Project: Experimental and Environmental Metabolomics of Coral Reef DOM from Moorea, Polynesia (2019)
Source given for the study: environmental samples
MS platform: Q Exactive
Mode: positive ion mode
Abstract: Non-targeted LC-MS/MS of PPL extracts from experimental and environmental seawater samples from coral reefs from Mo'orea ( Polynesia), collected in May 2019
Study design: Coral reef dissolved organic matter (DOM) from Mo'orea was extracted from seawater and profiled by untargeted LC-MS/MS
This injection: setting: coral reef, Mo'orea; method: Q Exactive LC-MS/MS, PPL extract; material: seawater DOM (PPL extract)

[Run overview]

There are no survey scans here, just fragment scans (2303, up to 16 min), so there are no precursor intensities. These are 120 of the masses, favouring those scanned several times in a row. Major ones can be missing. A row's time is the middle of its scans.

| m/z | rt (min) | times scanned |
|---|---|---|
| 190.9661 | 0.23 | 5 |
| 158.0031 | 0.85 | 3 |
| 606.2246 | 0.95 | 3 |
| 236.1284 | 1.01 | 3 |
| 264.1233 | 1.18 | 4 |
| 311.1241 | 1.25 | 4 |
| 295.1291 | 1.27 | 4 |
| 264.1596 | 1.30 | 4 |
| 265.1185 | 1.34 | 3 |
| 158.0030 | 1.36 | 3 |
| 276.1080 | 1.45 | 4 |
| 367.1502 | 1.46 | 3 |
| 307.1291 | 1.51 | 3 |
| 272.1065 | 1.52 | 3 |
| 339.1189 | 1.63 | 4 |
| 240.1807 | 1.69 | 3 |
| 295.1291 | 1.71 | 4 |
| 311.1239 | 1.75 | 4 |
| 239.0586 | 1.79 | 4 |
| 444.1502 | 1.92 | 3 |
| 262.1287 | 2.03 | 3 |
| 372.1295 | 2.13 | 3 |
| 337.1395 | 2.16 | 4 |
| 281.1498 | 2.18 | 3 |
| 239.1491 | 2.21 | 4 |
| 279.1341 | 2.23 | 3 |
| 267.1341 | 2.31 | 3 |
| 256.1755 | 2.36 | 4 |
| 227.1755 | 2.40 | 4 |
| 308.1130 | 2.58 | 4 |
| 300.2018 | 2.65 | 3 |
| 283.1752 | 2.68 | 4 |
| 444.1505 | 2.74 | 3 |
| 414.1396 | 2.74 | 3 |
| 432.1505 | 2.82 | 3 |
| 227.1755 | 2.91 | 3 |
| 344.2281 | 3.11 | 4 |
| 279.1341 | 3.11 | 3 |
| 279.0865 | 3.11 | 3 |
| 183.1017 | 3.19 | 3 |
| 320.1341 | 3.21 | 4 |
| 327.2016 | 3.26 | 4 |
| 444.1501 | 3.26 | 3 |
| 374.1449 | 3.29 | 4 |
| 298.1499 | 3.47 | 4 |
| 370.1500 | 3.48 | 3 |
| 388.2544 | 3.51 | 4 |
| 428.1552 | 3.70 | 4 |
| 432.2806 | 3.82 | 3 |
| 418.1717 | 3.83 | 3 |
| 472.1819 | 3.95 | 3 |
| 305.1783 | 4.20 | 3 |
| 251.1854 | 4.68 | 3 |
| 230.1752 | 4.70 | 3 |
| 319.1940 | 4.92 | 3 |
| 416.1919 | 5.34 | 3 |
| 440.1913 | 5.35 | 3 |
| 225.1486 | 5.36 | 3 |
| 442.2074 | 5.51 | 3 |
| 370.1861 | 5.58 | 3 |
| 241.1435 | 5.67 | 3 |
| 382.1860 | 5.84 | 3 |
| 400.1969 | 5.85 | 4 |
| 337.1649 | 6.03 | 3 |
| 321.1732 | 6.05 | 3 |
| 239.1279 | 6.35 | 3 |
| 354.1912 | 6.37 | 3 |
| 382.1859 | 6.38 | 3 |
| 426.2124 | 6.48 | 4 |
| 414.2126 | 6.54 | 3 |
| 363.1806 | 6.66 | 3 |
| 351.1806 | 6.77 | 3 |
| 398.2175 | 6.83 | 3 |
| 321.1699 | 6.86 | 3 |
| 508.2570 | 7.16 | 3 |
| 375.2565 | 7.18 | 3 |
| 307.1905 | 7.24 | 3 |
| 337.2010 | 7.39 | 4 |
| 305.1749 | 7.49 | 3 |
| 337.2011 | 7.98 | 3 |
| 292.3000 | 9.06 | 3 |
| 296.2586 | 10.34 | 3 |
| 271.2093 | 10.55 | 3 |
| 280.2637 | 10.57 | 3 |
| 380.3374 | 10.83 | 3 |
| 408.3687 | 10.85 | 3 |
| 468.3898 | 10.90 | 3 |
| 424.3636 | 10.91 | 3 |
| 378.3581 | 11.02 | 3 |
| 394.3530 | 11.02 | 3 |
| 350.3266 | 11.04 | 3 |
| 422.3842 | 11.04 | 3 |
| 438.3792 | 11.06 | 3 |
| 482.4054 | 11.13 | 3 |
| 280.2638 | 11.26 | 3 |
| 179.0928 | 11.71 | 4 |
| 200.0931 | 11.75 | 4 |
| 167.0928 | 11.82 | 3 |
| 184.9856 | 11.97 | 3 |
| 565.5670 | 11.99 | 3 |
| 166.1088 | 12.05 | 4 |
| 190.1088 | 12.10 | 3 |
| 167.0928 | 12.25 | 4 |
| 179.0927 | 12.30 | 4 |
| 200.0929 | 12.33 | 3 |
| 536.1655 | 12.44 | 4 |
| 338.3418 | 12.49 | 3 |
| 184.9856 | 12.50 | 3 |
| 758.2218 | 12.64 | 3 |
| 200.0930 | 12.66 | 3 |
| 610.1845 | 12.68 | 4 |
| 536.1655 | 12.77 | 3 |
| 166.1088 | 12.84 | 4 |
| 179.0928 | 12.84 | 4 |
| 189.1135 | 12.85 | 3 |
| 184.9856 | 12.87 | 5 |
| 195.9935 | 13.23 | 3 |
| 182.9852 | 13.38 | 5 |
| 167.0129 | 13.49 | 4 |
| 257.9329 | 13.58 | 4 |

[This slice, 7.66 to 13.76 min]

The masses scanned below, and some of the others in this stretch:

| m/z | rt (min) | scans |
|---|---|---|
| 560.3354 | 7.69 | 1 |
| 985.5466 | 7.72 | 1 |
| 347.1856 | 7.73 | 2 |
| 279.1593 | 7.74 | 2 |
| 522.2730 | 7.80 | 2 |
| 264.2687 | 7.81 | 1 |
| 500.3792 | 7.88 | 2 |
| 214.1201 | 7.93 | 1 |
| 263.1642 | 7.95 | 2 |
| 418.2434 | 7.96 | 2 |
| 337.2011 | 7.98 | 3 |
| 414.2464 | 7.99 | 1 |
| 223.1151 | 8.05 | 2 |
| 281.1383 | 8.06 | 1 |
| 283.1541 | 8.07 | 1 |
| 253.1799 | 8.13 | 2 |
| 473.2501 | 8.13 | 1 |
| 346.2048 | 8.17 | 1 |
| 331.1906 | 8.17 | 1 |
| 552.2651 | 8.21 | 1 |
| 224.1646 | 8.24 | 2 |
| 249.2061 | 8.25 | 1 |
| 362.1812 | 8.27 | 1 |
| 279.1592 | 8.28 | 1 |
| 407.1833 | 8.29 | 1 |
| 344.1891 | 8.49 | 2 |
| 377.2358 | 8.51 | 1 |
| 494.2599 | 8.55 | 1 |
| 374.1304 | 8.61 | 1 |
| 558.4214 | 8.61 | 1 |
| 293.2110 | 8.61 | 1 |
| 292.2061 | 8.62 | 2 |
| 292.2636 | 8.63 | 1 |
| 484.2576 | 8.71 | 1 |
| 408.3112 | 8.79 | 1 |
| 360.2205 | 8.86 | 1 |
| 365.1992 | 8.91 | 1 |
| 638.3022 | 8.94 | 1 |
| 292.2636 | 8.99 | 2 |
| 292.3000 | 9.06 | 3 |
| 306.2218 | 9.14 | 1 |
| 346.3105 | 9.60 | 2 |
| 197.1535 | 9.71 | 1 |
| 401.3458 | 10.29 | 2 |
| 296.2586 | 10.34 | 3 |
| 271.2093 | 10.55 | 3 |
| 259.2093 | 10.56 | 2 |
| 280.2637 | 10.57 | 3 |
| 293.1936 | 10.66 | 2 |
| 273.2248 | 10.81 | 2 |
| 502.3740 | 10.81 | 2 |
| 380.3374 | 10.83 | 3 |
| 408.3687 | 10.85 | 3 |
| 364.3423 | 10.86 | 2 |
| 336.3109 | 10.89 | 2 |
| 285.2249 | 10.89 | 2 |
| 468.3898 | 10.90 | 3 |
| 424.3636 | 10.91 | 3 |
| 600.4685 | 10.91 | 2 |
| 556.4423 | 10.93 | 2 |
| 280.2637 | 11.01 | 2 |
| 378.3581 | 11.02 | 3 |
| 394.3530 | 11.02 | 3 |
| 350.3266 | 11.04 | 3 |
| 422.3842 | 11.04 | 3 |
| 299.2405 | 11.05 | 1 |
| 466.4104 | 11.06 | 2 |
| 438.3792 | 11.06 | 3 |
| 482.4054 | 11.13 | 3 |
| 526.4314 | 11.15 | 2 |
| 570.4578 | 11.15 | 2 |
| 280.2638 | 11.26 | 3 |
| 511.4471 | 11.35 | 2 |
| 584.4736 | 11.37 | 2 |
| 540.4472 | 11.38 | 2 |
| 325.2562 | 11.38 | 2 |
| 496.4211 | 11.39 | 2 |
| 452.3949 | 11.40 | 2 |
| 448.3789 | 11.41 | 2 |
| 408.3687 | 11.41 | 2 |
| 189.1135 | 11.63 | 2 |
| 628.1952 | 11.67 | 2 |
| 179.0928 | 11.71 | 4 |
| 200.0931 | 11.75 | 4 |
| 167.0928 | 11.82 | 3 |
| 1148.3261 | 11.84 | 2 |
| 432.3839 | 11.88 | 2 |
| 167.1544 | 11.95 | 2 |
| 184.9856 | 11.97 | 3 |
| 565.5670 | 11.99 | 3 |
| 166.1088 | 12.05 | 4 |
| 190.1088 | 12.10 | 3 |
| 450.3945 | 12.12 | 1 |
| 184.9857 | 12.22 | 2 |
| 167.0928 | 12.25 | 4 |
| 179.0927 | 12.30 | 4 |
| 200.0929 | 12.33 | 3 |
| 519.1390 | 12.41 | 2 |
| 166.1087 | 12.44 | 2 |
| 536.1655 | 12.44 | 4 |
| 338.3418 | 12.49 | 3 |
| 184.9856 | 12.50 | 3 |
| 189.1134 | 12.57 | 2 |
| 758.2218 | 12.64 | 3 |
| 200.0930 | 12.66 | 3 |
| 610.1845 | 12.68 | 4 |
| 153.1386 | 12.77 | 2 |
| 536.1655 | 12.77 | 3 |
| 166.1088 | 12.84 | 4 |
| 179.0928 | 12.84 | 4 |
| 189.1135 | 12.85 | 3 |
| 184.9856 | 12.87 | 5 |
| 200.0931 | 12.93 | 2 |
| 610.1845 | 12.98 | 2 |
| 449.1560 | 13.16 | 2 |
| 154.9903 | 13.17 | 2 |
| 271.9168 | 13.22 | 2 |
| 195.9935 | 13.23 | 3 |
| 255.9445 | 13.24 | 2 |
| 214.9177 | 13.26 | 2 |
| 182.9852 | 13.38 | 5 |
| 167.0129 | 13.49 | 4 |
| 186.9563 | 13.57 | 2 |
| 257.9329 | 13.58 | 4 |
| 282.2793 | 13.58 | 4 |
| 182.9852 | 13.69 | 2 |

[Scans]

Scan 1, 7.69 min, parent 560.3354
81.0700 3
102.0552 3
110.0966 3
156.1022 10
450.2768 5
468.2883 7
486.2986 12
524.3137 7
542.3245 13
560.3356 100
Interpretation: Neutral losses: H2O to 542.3245, 2 H2O to 524.3137. Tentative formulas, best first: C28H51NO8P+ 0.81. If right, neutral C28H50NO8P, [M+H]+. Under C28H51NO8P+: assigned product ions: 542.3245 C28H49NO7P+, 524.3137 C28H47NO6P+, 486.2986 C25H45NO6P+, 468.2883 C25H43NO5P+, 450.2768 C25H41NO4P+, 156.1022 C8H14NO2+, 110.0966 C7H12N+, 102.0552 C4H8NO2+, 81.0700 C6H9+. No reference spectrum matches.

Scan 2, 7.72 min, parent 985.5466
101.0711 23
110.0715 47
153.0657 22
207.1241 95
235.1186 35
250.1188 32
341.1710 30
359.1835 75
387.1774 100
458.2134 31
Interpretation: By mass alone: 153.0657 C7H9N2O2+, 110.0715 C5H8N3+, 101.0711 C4H9N2O+. No formula scored well. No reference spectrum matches.

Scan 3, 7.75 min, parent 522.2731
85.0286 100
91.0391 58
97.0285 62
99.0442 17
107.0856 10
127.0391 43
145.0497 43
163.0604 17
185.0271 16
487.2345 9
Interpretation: Likely formula C24H40O9S ([M+NH4]+, ion C24H44NO9S+). (p = 0.88).
Peaks:
  85.0286 = C4H5O2+
  91.0391 = C3H7O3+
  97.0285 = C5H5O2+
  99.0442 = C5H7O2+
  107.0856 = C8H11+
  127.0391 = C6H7O3+
  145.0497 = C6H9O4+
  163.0604 = C6H11O5+
  185.0271 = C8H9O3S+

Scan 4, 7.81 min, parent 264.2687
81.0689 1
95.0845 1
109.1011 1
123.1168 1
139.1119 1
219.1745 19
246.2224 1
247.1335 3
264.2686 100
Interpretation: Composition C18H34N+; not identified further. This ion alone may not settle the call.

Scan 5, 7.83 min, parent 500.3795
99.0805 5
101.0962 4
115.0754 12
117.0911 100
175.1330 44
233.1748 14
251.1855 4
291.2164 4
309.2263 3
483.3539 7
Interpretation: Likely PPG (8), CC(O)COC(C)COC(C)COC(C)COC(C)COC(C)COC(C)COC(C)CO (C24H50O9, [M+NH4]+). (p = 0.75). Class: Organooxygen compounds.
Peaks:
  99.0805 = C6H11O+
  115.0754 = C6H11O2+
  117.0911 = C6H13O2+
  175.1330 = C9H19O3+
  233.1748 = C12H25O4+
  483.3539 = C24H51O9+
Chance of each structure for C24H50O9 [M+NH4]+:
  PPG (8), CC(O)COC(C)COC(C)COC(C)COC(C)COC(C)COC(C)COC(C)CO (0.75)
  OCCCOCCCOCCCOCCCOCCCOCCCOCCCOCCCO (0.05)
  CC(O)COC(C)COC(C)COC(C)COCC(C)OCC(C)OCC(C)OCC(C)O (0.04)
  not listed (0.16)

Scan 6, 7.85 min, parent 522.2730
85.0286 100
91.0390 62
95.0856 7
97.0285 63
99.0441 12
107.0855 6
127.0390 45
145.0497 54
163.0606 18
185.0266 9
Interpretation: Likely formula C24H40O9S ([M+NH4]+, ion C24H44NO9S+). (p = 0.88).
Peaks:
  85.0286 = C4H5O2+
  91.0390 = C3H7O3+
  95.0856 = C7H11+
  97.0285 = C5H5O2+
  99.0441 = C5H7O2+
  107.0855 = C8H11+
  127.0390 = C6H7O3+
  145.0497 = C6H9O4+
  163.0606 = C6H11O5+
  185.0266 = C8H9O3S+

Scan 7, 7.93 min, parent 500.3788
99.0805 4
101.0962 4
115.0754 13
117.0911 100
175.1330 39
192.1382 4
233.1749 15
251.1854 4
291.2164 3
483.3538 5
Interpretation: Likely PPG (8), CC(O)COC(C)COC(C)COC(C)COC(C)COC(C)COC(C)COC(C)CO (C24H50O9, [M+NH4]+). (p = 0.77). Class: Organooxygen compounds.
Peaks:
  99.0805 = C6H11O+
  115.0754 = C6H11O2+
  117.0911 = C6H13O2+
  175.1330 = C9H19O3+
  192.1382 = C12H18NO+
  233.1749 = C12H25O4+
  483.3538 = C24H51O9+
Chance of each structure for C24H50O9 [M+NH4]+:
  PPG (8), CC(O)COC(C)COC(C)COC(C)COC(C)COC(C)COC(C)COC(C)CO (0.77)
  OCCCOCCCOCCCOCCCOCCCOCCCOCCCOCCCO (0.05)
  CC(O)COC(C)COC(C)COC(C)COCC(C)OCC(C)OCC(C)OCC(C)O (0.04)
  not listed (0.14)

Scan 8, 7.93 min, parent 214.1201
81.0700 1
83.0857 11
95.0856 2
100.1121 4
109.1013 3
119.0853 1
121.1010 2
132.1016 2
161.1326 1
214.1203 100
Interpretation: Ion formula probably C12H17NNaO+. A better scan would help confirm this. (p = 0.78).
Peaks:
  81.0700 = C6H9+
  83.0857 = C6H11+
  95.0856 = C7H11+
  100.1121 = C6H14N+
  109.1013 = C8H13+
  119.0853 = C9H11+
  121.1010 = C9H13+
  161.1326 = C12H17+
  214.1203 = C12H17NNaO+ precursor

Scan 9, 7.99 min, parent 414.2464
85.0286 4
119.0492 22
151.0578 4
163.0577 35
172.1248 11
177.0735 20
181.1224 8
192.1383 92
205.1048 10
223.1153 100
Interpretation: Tentative formulas, best first: C25H36NO2S+ 0.88. Under C25H36NO2S+: fragments: 223.1153 C13H19OS+, 205.1048 C13H17S+, 192.1383 C12H18NO+, 181.1224 C11H17O2+, 177.0735 C11H13S+, 163.0577 C10H11S+, 119.0492 C8H7O+, 85.0286 C4H5O2+. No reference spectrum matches.

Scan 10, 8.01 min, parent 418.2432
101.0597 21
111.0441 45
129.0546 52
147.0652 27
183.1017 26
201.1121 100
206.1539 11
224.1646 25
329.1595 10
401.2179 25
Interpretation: Composition C20H36NO8+; not identified further. A better scan would help confirm this. (p = 0.92).
Peaks:
  101.0597 = C5H9O2+
  111.0441 = C6H7O2+
  129.0546 = C6H9O3+
  147.0652 = C6H11O4+
  183.1017 = C10H15O3+
  201.1121 = C10H17O4+
  206.1539 = C13H20NO+
  224.1646 = C13H22NO2+
  329.1595 = C16H25O7+
  401.2179 = C20H33O8+

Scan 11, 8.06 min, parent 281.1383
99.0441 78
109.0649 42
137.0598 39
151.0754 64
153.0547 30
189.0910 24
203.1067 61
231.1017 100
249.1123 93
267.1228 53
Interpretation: Likely formula C15H20O5 ([M+H]+, ion C15H21O5+). (p = 0.88).
Peaks:
  99.0441 = C5H7O2+
  109.0649 = C7H9O+
  137.0598 = C8H9O2+
  151.0754 = C9H11O2+
  153.0547 = C8H9O3+
  189.0910 = C12H13O2+
  203.1067 = C13H15O2+
  231.1017 = C14H15O3+
  249.1123 = C14H17O4+
  267.1228 = C14H19O5+

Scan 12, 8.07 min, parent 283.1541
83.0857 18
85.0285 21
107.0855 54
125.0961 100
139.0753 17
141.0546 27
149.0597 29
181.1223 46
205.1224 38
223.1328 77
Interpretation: Likely formula C15H22O5 ([M+H]+, ion C15H23O5+). (p = 0.89).
Peaks:
  83.0857 = C6H11+
  85.0285 = C4H5O2+
  107.0855 = C8H11+
  125.0961 = C8H13O+
  139.0753 = C8H11O2+
  141.0546 = C7H9O3+
  149.0597 = C9H9O2+
  181.1223 = C11H17O2+
  205.1224 = C13H17O2+
  223.1328 = C13H19O3+

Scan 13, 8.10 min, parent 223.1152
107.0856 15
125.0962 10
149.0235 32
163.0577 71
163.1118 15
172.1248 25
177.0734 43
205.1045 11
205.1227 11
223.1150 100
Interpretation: Composition C13H19OS+; not identified further. A better scan would help confirm this. (p = 0.95).
Peaks:
  107.0856 = C8H11+
  125.0962 = C8H13O+
  163.0577 = C10H11S+
  163.1118 = C11H15O+
  172.1248 = C13H16+•
  177.0734 = C11H13S+
  205.1045 = C13H17S+
  223.1150 = C13H19OS+ precursor

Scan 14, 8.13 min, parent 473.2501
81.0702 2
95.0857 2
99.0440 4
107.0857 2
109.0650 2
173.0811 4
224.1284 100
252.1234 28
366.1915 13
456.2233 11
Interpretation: Ion formula probably C25H38NaO7+. This ion alone may not settle the call. Some main peaks are unassigned, so the spectrum may be mixed.

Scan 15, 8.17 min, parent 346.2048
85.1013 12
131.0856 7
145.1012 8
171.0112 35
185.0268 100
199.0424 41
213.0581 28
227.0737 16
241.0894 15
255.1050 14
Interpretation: Ion formula probably C17H32NO4S+. (p = 0.75).
Peaks:
  85.1013 = C6H13+
  131.0856 = C10H11+
  145.1012 = C11H13+
  171.0112 = C7H7O3S+
  185.0268 = C8H9O3S+

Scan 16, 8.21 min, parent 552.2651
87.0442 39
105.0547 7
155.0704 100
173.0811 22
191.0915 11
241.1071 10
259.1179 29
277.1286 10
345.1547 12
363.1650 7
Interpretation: Likely CC(O)CC(=O)OC(C)CC(=O)OC(C)CC(=O)OC(C)CC(=O)OC(C)CC(=O)OC(C)CC(=O)O (C24H38O13, [M+NH4]+). (p = 0.76).
Peaks:
  87.0442 = C4H7O2+
  105.0547 = C4H9O3+
  155.0704 = C8H11O3+
  173.0811 = C8H13O4+
  191.0915 = C8H15O5+
  241.1071 = C12H17O5+
  259.1179 = C12H19O6+
  277.1286 = C12H21O7+
  345.1547 = C16H25O8+
  363.1650 = C16H27O9+
Chance of each structure for C24H38O13 [M+NH4]+:
  CC(O)CC(=O)OC(C)CC(=O)OC(C)CC(=O)OC(C)CC(=O)OC(C)CC(=O)OC(C)CC(=O)O (0.76)
  not listed (0.24)

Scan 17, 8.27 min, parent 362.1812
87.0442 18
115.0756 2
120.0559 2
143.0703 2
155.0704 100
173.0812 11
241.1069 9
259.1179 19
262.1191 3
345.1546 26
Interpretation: [M+NH4]+ of C16H24O8; best candidate, uncertain: CC1CC(=O)OC(C)CC(=O)OC(C)CC(=O)OC(C)CC(=O)O1. (p = 0.53).
Peaks:
  87.0442 = C4H7O2+
  155.0704 = C8H11O3+
  173.0812 = C8H13O4+
  241.1069 = C12H17O5+
  259.1179 = C12H19O6+
  345.1546 = C16H25O8+
Chance of each structure for C16H24O8 [M+NH4]+:
  CC1CC(=O)OC(C)CC(=O)OC(C)CC(=O)OC(C)CC(=O)O1 (0.53)
  not listed (0.47)

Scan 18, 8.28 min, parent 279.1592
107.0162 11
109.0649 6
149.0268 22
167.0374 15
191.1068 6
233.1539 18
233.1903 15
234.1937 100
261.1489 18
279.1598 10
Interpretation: Ion formula probably C16H23O4+.

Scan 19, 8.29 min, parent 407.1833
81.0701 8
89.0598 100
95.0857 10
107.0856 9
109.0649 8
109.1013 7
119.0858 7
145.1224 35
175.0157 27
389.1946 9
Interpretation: By mass alone: 145.1224 C8H17O2+, 119.0858 C9H11+, 109.1013 C8H13+, 109.0649 C7H9O+, 107.0856 C8H11+, 95.0857 C7H11+, 89.0598 C4H9O2+, 81.0701 C6H9+. Tentative formulas, best first: C18H32O8P+ 0.39; C23H28NaO5+ 0.13. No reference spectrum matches.

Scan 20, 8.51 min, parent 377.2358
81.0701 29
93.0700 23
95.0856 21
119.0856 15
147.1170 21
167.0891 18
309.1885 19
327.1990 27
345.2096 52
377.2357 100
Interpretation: Neutral losses: CH4O to 345.2096. Tentative formulas, best first: C19H37O5S+ 0.67. If right, neutral C19H36O5S, [M+H]+. Under C19H37O5S+: assigned product ions: 345.2096 C18H33O4S+, 327.1990 C18H31O3S+, 309.1885 C18H29O2S+, 167.0891 C10H15S+, 147.1170 C11H15+, 119.0856 C9H11+, 95.0856 C7H11+, 93.0700 C7H9+, 81.0701 C6H9+. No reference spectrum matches.

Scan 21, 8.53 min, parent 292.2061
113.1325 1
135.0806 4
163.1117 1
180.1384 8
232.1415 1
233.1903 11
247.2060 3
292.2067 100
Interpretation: By mass alone: 113.1325 C8H17+. No formula scored well. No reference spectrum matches.

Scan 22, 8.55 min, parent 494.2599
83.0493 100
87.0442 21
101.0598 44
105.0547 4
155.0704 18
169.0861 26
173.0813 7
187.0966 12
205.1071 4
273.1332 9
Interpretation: Likely formula C22H36O11 ([M+NH4]+, ion C22H40NO11+). (p = 0.99). Class: Carboxylic acids and derivatives.
Peaks:
  83.0493 = C5H7O+
  87.0442 = C4H7O2+
  101.0598 = C5H9O2+
  105.0547 = C4H9O3+
  155.0704 = C8H11O3+
  169.0861 = C9H13O3+
  173.0813 = C8H13O4+
  187.0966 = C9H15O4+
  205.1071 = C9H17O5+
  273.1332 = C13H21O6+

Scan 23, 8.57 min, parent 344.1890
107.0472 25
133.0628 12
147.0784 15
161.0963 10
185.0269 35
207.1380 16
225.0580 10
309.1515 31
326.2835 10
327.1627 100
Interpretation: Likely formula C17H26O4S ([M+NH4]+, ion C17H30NO4S+). A better scan would help confirm this. (p = 0.90).
Peaks:
  161.0963 = C11H13O+
  185.0269 = C8H9O3S+
  207.1380 = C13H19O2+
  309.1515 = C17H25O3S+
  327.1627 = C17H27O4S+

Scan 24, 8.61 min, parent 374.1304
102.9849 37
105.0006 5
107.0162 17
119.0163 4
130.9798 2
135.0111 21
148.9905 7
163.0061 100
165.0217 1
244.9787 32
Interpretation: Ion formula probably C13H28NO7S2+. (p = 0.71).
Peaks:
  102.9849 = C3H3O2S+
  105.0006 = C3H5O2S+
  107.0162 = C3H7O2S+
  119.0163 = C4H7O2S+
  135.0111 = C4H7O3S+
  148.9905 = C4H5O4S+
  163.0061 = C5H7O4S+
  244.9787 = C5H9O7S2+
Chance of each structure for C13H24O7S2 [M+NH4]+:
  COC(=O)CSC(C(=O)OC(C)(C)C)S(=O)(=O)OC(C)(C)C (in silico) (0.10)
  not listed (0.90)

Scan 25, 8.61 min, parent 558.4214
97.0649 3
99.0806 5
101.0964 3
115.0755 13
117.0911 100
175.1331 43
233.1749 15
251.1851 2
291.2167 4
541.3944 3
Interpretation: [M+NH4]+ of C27H56O10; best candidate, uncertain: PPG (9), CC(O)COC(C)COC(C)COC(C)COC(C)COC(C)COC(C)COC(C)COC(C)CO. (p = 0.67).
Peaks:
  99.0806 = C6H11O+
  115.0755 = C6H11O2+
  117.0911 = C6H13O2+
  175.1331 = C9H19O3+
  233.1749 = C12H25O4+
Chance of each structure for C27H56O10 [M+NH4]+:
  PPG (9), CC(O)COC(C)COC(C)COC(C)COC(C)COC(C)COC(C)COC(C)COC(C)CO (0.67)
  not listed (0.33)

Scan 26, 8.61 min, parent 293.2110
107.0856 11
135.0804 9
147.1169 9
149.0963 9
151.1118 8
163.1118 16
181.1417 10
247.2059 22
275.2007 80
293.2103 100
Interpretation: Composition C18H29O3+; not identified further. (p = 1.00).
Peaks:
  107.0856 = C8H11+
  135.0804 = C9H11O+
  147.1169 = C11H15+
  149.0963 = C10H13O+
  151.1118 = C10H15O+
  163.1118 = C11H15O+
  247.2059 = C17H27O+
  275.2007 = C18H27O2+
  293.2103 = C18H29O3+ precursor

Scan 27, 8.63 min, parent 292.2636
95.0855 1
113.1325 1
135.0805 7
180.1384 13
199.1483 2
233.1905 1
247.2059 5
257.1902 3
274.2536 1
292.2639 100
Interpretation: Likely formula C19H33NO ([M+H]+, ion C19H34NO+). (p = 0.83).
Peaks:
  95.0855 = C7H11+
  113.1325 = C8H17+
  135.0805 = C9H11O+
  180.1384 = C11H18NO+
  233.1905 = C16H25O+
  247.2059 = C17H27O+
  274.2536 = C19H32N+
  292.2639 = C19H34NO+ precursor

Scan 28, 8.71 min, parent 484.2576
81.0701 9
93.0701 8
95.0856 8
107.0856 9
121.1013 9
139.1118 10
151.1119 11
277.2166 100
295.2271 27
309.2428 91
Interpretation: Likely formula C21H38O9S ([M+NH4]+, ion C21H42NO9S+). (p = 0.80).
Peaks:
  81.0701 = C6H9+
  93.0701 = C7H9+
  95.0856 = C7H11+
  107.0856 = C8H11+
  121.1013 = C9H13+
  139.1118 = C9H15O+
  151.1119 = C10H15O+
  277.2166 = C18H29O2+
  295.2271 = C18H31O3+
  309.2428 = C19H33O3+

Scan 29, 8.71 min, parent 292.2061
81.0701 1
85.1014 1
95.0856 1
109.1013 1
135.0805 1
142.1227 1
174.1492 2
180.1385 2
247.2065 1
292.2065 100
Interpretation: Ion formula probably C21H26N+. The call may need more than this one scan.

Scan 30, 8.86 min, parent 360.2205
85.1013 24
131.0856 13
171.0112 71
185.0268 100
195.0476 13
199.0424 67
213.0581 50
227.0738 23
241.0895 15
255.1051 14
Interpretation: Likely formula C18H30O4S ([M+NH4]+, ion C18H34NO4S+). (p = 0.79).
Peaks:
  85.1013 = C6H13+
  131.0856 = C10H11+
  171.0112 = C7H7O3S+
  185.0268 = C8H9O3S+
  195.0476 = C10H11O2S+

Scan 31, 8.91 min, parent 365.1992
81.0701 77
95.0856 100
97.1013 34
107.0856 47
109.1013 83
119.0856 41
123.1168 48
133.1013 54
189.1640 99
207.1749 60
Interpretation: By mass alone: 133.1013 C10H13+, 123.1168 C9H15+, 119.0856 C9H11+, 109.1013 C8H13+, 107.0856 C8H11+, 97.1013 C7H13+, 95.0856 C7H11+, 81.0701 C6H9+. Tentative formulas, best first: C20H30ClN2O2+ 0.31. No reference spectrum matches.

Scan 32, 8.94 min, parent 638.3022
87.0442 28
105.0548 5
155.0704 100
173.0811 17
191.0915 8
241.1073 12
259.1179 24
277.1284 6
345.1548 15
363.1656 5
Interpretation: Likely CC(O)CC(=O)OC(C)CC(=O)OC(C)CC(=O)OC(C)CC(=O)OC(C)CC(=O)OC(C)CC(=O)OC(C)CC(=O)O (C28H44O15, [M+NH4]+). (p = 0.75). Class: Carboxylic acids and derivatives.
Peaks:
  87.0442 = C4H7O2+
  105.0548 = C4H9O3+
  155.0704 = C8H11O3+
  173.0811 = C8H13O4+
  191.0915 = C8H15O5+
  241.1073 = C12H17O5+
  259.1179 = C12H19O6+
  277.1284 = C12H21O7+
  345.1548 = C16H25O8+
  363.1656 = C16H27O9+
Chance of each structure for C28H44O15 [M+NH4]+:
  CC(O)CC(=O)OC(C)CC(=O)OC(C)CC(=O)OC(C)CC(=O)OC(C)CC(=O)OC(C)CC(=O)OC(C)CC(=O)O (0.75)
  not listed (0.25)

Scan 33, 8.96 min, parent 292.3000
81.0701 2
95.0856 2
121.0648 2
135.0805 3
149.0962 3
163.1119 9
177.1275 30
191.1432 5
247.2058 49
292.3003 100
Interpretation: No formula scored well. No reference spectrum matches.

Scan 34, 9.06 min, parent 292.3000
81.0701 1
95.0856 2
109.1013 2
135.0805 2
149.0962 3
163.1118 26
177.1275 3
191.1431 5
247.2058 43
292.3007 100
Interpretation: No formula scored well. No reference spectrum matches.

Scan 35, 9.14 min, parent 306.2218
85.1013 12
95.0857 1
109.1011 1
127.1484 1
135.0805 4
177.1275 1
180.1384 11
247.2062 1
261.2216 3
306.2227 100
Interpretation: By mass alone: 127.1484 C9H19+, 109.1011 C8H13+, 95.0857 C7H11+, 85.1013 C6H13+. No formula scored well. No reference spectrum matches.

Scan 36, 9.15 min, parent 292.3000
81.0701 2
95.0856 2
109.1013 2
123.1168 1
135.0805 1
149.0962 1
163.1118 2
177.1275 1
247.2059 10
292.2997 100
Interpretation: Composition C20H38N+; not identified further. A better scan would help confirm this.

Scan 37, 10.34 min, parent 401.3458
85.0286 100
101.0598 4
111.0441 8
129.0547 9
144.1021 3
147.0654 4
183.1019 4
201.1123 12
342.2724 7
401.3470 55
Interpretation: By mass alone: 129.0547 C6H9O3+, 111.0441 C6H7O2+, 85.0286 C4H5O2+. No formula scored well. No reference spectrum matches.

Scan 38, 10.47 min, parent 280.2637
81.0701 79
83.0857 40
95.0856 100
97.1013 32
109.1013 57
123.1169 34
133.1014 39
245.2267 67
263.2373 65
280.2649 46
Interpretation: Likely the lipid FA 18:2 amide (C18H33NO, [M+H]+). (p = 0.78).
Peaks:
  81.0701 = C6H9+
  83.0857 = C6H11+
  95.0856 = C7H11+
  97.1013 = C7H13+
  109.1013 = C8H13+
  123.1169 = C9H15+
  133.1014 = C10H13+
  245.2267 = C18H29+
  263.2373 = C18H31O+
  280.2649 = C18H34NO+ precursor

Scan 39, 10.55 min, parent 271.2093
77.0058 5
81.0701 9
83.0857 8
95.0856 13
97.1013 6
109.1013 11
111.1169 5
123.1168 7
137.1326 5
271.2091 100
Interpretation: Likely formula C16H30OS ([M+H]+, ion C16H31OS+). (p = 0.88).
Peaks:
  77.0058 = C2H5OS+
  81.0701 = C6H9+
  83.0857 = C6H11+
  95.0856 = C7H11+
  97.1013 = C7H13+
  109.1013 = C8H13+
  111.1169 = C8H15+
  123.1168 = C9H15+
  137.1326 = C10H17+
  271.2091 = C16H31OS+ precursor

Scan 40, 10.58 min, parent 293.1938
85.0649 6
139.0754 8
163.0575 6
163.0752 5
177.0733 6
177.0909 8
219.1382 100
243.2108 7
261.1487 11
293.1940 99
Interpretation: Composition C18H29OS+; not identified further. A better scan would help confirm this. Some main peaks are unassigned, so the spectrum may be mixed.

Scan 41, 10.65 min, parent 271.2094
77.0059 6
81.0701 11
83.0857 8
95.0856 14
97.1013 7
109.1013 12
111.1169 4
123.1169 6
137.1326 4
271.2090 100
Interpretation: Likely formula C16H30OS ([M+H]+, ion C16H31OS+). (p = 0.88).
Peaks:
  77.0059 = C2H5OS+
  81.0701 = C6H9+
  83.0857 = C6H11+
  95.0856 = C7H11+
  97.1013 = C7H13+
  109.1013 = C8H13+
  111.1169 = C8H15+
  123.1169 = C9H15+
  137.1326 = C10H17+
  271.2090 = C16H31OS+ precursor

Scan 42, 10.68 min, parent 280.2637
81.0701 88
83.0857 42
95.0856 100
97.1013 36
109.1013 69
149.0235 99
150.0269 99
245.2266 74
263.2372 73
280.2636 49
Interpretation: A weak lead: FA 18:2 amide, C18H33NO, [M+H]+. (p = 0.60).
Peaks:
  81.0701 = C6H9+
  83.0857 = C6H11+
  95.0856 = C7H11+
  97.1013 = C7H13+
  109.1013 = C8H13+
  245.2266 = C18H29+
  263.2372 = C18H31O+
  280.2636 = C18H34NO+ precursor

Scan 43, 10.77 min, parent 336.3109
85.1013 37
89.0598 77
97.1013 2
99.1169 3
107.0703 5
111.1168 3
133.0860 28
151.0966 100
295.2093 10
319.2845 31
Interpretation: [M+NH4]+ of C18H38O4; probably Triethylene Glycol Monododecyl Ether, CCCCCCCCCCCCOCCOCCOCCO or a near isomer. (p = 0.72). Class: Organooxygen compounds.
Peaks:
  85.1013 = C6H13+
  107.0703 = C4H11O3+
  151.0966 = C6H15O4+
  319.2845 = C18H39O4+

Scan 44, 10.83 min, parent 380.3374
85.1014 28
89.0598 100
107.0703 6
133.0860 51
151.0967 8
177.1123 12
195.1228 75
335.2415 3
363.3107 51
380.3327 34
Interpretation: [M+NH4]+ of C20H42O5; probably 3,6,9,12-Tetraoxatetracosan-1-ol, CCCCCCCCCCCCOCCOCCOCCOCCO or a near isomer. (p = 0.83). Class: Organooxygen compounds.
Peaks:
  85.1014 = C6H13+
  107.0703 = C4H11O3+
  151.0967 = C6H15O4+
  195.1228 = C8H19O5+
  363.3107 = C20H43O5+

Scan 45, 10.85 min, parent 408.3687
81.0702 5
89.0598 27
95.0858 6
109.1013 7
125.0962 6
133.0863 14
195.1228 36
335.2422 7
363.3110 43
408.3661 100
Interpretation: Neutral losses: C2H7N to 363.3110. By mass alone: 133.0863 C6H13O3+, 125.0962 C8H13O+, 109.1013 C8H13+, 95.0858 C7H11+, 89.0598 C4H9O2+, 81.0702 C6H9+. No formula scored well. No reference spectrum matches.

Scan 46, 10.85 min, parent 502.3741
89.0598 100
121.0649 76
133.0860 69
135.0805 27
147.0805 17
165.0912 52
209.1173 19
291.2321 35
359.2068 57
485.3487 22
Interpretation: Likely formula C27H48O7 ([M+NH4]+, ion C27H52NO7+). (p = 0.99). Class: Benzene and substituted derivatives.
Peaks:
  121.0649 = C8H9O+
  135.0805 = C9H11O+
  147.0805 = C10H11O+
  165.0912 = C10H13O2+
  209.1173 = C12H17O3+
  359.2068 = C18H31O7+
  485.3487 = C27H49O7+
Chance of each structure for C27H48O7 [M+NH4]+:
  CCCCCCC(C)(C)c1ccc(OCCOCCOCCOCCOCCOCCO)cc1 (0.21)
  CCCCCCCCCc1ccc(OCCOCCOCCOCCOCCOCCO)cc1 (0.14)
  not listed (0.65)

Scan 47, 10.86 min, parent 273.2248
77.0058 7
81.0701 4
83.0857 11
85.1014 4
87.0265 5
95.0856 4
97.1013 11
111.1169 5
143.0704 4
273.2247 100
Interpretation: Likely formula C16H32OS ([M+H]+, ion C16H33OS+). (p = 0.89).
Peaks:
  77.0058 = C2H5OS+
  81.0701 = C6H9+
  83.0857 = C6H11+
  85.1014 = C6H13+
  87.0265 = C4H7S+
  95.0856 = C7H11+
  97.1013 = C7H13+
  111.1169 = C8H15+
  273.2247 = C16H33OS+ precursor

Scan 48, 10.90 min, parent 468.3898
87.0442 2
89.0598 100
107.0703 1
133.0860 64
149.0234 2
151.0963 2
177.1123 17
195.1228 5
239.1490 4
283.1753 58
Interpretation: Likely formula C24H50O7 ([M+NH4]+, ion C24H54NO7+). (p = 0.84). Class: Organooxygen compounds.
Peaks:
  195.1228 = C8H19O5+
  239.1490 = C10H23O6+
  283.1753 = C12H27O7+
Chance of each structure for C24H50O7 [M+NH4]+:
  Hexaethylene glycol monododecyl ether, CCCCCCCCCCCCOCCOCCOCCOCCOCCOCCO (0.38)
  CCCCCCCCCCC(C)OCCOCCOCCOCCOCCOCCO (in silico) (0.05)
  not listed (0.57)

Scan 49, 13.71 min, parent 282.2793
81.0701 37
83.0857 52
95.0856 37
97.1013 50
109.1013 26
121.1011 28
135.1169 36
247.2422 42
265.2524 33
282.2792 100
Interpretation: A weak lead: FA 18:1 amide, C18H35NO, [M+H]+. (p = 0.64).
Peaks:
  81.0701 = C6H9+
  83.0857 = C6H11+
  95.0856 = C7H11+
  97.1013 = C7H13+
  109.1013 = C8H13+
  121.1011 = C9H13+
  135.1169 = C10H15+
  247.2422 = C18H31+
  265.2524 = C18H33O+
  282.2792 = C18H36NO+ precursor

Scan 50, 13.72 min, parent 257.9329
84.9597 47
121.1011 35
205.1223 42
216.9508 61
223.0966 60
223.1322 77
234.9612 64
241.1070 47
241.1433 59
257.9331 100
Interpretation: No formula scored well. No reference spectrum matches.

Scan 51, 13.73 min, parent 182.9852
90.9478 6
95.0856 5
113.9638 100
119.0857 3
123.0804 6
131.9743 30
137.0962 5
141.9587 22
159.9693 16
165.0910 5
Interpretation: Likely iron adduct ion: FeC5H7N2O2+. A better scan would help confirm this. (p = 0.92)

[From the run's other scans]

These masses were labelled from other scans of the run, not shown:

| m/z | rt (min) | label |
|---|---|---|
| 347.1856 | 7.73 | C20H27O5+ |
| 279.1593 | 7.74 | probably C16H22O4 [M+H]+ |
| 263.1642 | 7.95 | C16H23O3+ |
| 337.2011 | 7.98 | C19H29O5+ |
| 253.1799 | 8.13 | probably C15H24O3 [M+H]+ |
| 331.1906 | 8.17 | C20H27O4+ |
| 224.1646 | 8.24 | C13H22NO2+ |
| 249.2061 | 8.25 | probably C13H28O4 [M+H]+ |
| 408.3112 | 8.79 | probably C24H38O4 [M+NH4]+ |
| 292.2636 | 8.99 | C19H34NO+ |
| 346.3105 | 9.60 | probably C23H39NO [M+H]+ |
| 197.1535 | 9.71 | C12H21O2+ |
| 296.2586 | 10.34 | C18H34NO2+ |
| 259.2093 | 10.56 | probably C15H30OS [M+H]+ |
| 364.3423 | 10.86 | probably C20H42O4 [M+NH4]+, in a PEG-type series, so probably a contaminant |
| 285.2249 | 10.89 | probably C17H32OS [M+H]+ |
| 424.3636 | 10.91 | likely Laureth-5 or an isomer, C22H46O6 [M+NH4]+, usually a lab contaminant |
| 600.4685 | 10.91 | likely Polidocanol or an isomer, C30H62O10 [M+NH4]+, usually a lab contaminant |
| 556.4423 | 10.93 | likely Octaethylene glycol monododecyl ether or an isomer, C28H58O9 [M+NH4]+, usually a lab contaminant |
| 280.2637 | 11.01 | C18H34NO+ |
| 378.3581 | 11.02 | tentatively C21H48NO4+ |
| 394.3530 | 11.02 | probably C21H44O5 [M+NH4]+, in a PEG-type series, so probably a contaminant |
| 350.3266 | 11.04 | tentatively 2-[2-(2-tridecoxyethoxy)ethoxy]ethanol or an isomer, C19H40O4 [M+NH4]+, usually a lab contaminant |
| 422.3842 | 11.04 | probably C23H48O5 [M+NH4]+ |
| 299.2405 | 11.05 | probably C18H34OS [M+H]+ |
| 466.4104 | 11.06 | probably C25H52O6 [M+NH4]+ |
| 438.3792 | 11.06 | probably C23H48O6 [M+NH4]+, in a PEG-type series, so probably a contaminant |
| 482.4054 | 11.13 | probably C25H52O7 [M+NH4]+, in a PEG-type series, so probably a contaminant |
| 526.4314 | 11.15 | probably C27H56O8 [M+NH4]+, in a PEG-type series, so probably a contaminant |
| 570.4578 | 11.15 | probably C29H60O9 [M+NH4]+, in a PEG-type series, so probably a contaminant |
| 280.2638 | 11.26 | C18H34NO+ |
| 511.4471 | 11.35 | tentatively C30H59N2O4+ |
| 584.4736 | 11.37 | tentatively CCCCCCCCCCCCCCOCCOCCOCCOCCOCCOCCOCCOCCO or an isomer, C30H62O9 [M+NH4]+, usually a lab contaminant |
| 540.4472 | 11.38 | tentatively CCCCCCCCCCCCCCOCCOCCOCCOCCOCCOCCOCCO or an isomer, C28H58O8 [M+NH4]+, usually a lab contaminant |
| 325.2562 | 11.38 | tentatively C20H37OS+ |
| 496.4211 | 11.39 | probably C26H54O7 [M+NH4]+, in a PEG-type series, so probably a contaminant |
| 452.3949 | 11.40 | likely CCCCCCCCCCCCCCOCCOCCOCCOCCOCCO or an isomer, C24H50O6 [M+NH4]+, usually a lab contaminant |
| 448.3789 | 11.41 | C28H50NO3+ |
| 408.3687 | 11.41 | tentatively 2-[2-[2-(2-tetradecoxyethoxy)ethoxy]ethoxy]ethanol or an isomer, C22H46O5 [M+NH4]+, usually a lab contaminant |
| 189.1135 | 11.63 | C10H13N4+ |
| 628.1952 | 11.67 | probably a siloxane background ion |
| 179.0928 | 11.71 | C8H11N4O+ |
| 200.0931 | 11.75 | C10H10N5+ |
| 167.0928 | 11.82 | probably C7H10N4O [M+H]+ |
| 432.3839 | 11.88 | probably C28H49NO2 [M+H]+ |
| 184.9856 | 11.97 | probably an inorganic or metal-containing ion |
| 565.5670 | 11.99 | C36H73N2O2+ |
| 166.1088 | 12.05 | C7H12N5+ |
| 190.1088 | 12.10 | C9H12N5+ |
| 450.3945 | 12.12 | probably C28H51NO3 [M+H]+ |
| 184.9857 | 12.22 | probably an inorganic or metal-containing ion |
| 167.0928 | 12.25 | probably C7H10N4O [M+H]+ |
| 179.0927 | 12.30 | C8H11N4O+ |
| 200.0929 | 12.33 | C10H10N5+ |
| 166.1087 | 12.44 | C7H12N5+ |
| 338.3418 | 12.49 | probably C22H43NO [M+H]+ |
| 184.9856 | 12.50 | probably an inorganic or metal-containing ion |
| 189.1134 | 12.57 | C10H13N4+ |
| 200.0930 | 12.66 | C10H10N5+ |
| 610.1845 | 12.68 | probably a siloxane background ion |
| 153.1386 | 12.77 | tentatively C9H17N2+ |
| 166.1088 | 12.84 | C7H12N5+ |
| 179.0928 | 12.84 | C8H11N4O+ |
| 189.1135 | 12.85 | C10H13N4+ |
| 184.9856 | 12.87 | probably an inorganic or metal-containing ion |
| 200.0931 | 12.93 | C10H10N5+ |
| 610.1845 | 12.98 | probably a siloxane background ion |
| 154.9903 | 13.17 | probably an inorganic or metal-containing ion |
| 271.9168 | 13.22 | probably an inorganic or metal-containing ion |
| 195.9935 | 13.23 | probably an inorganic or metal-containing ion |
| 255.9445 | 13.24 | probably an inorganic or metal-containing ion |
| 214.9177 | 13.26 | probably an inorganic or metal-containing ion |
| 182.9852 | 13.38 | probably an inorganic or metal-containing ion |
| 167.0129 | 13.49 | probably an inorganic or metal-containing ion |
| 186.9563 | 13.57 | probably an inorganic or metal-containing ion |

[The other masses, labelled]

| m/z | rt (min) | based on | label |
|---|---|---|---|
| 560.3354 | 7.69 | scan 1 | unknown |
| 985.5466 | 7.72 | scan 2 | unknown |
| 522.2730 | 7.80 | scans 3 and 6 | probably C24H40O9S [M+NH4]+ |
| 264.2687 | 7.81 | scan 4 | probably C18H34N+ |
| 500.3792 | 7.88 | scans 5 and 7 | likely PPG (8), C24H50O9 [M+NH4]+, usually a lab contaminant |
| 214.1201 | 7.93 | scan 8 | tentatively C12H17NNaO+ |
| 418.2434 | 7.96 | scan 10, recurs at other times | probably C20H36NO8+ (perhaps background, or a peak's tail) |
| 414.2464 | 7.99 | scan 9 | unknown |
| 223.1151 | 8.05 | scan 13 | probably C13H19OS+ |
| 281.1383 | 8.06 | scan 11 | probably C15H20O5 [M+H]+ |
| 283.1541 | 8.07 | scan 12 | probably C15H22O5 [M+H]+ |
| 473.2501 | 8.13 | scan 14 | tentatively C25H38NaO7+ (the spectrum may be mixed) |
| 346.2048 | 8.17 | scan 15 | tentatively C17H32NO4S+ |
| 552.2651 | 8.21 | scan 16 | likely CC(O)CC(=O)OC(C)CC(=O)OC(C)CC(=O)OC(C)CC(=O)OC(C)CC(=O)OC(C)CC(=O)O, C24H38O13 [M+NH4]+, usually a lab contaminant |
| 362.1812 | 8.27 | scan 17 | tentatively CC1CC(=O)OC(C)CC(=O)OC(C)CC(=O)OC(C)CC(=O)O1, C16H24O8 [M+NH4]+ |
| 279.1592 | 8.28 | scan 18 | tentatively C16H23O4+ |
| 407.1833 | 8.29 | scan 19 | unknown |
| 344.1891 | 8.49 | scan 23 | probably C17H26O4S [M+NH4]+ |
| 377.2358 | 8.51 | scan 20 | unknown |
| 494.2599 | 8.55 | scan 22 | probably C22H36O11 [M+NH4]+ |
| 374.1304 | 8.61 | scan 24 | tentatively C13H28NO7S2+ |
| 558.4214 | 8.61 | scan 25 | tentatively PPG (9), C27H56O10 [M+NH4]+, usually a lab contaminant |
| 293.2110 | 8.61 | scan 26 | C18H29O3+ |
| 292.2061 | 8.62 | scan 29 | tentatively C21H26N+ |
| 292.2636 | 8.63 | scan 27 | probably C19H33NO [M+H]+ |
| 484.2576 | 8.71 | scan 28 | probably C21H38O9S [M+NH4]+ |
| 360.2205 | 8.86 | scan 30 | probably C18H30O4S [M+NH4]+ |
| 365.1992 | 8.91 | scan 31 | unknown |
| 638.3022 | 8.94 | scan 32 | likely CC(O)CC(=O)OC(C)CC(=O)OC(C)CC(=O)OC(C)CC(=O)OC(C)CC(=O)OC(C)CC(=O)OC(C)CC(=O)O, C28H44O15 [M+NH4]+, usually a lab contaminant |
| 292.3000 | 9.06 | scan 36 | probably C20H38N+ |
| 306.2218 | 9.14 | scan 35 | unknown |
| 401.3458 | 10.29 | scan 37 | unknown |
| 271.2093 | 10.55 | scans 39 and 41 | probably C16H30OS [M+H]+ |
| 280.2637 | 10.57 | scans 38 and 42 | likely FA 18:2 amide, C18H33NO [M+H]+ |
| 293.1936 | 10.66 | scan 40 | probably C18H29OS+ (the spectrum may be mixed) |
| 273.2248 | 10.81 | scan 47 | probably C16H32OS [M+H]+ |
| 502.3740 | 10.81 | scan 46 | probably C27H48O7 [M+NH4]+, in a PEG-type series, so probably a contaminant |
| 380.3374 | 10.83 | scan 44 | likely 3,6,9,12-Tetraoxatetracosan-1-ol or an isomer, C20H42O5 [M+NH4]+, usually a lab contaminant |
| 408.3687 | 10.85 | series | probably an ethoxylated polymer, in a series 44.026 Da apart in neutral mass |
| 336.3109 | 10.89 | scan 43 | likely Triethylene Glycol Monododecyl Ether or an isomer, C18H38O4 [M+NH4]+, usually a lab contaminant |
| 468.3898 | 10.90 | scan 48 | probably C24H50O7 [M+NH4]+, in a PEG-type series, so probably a contaminant |
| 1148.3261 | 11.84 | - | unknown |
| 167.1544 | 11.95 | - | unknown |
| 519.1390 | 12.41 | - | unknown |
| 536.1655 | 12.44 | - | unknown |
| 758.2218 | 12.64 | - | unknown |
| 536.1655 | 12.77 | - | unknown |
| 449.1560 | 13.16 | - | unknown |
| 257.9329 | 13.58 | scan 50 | unknown |
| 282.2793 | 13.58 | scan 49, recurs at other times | tentatively FA 18:1 amide, C18H35NO [M+H]+, usually a lab contaminant (perhaps background, or a peak's tail) |
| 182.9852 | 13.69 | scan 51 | probably an iron adduct ion |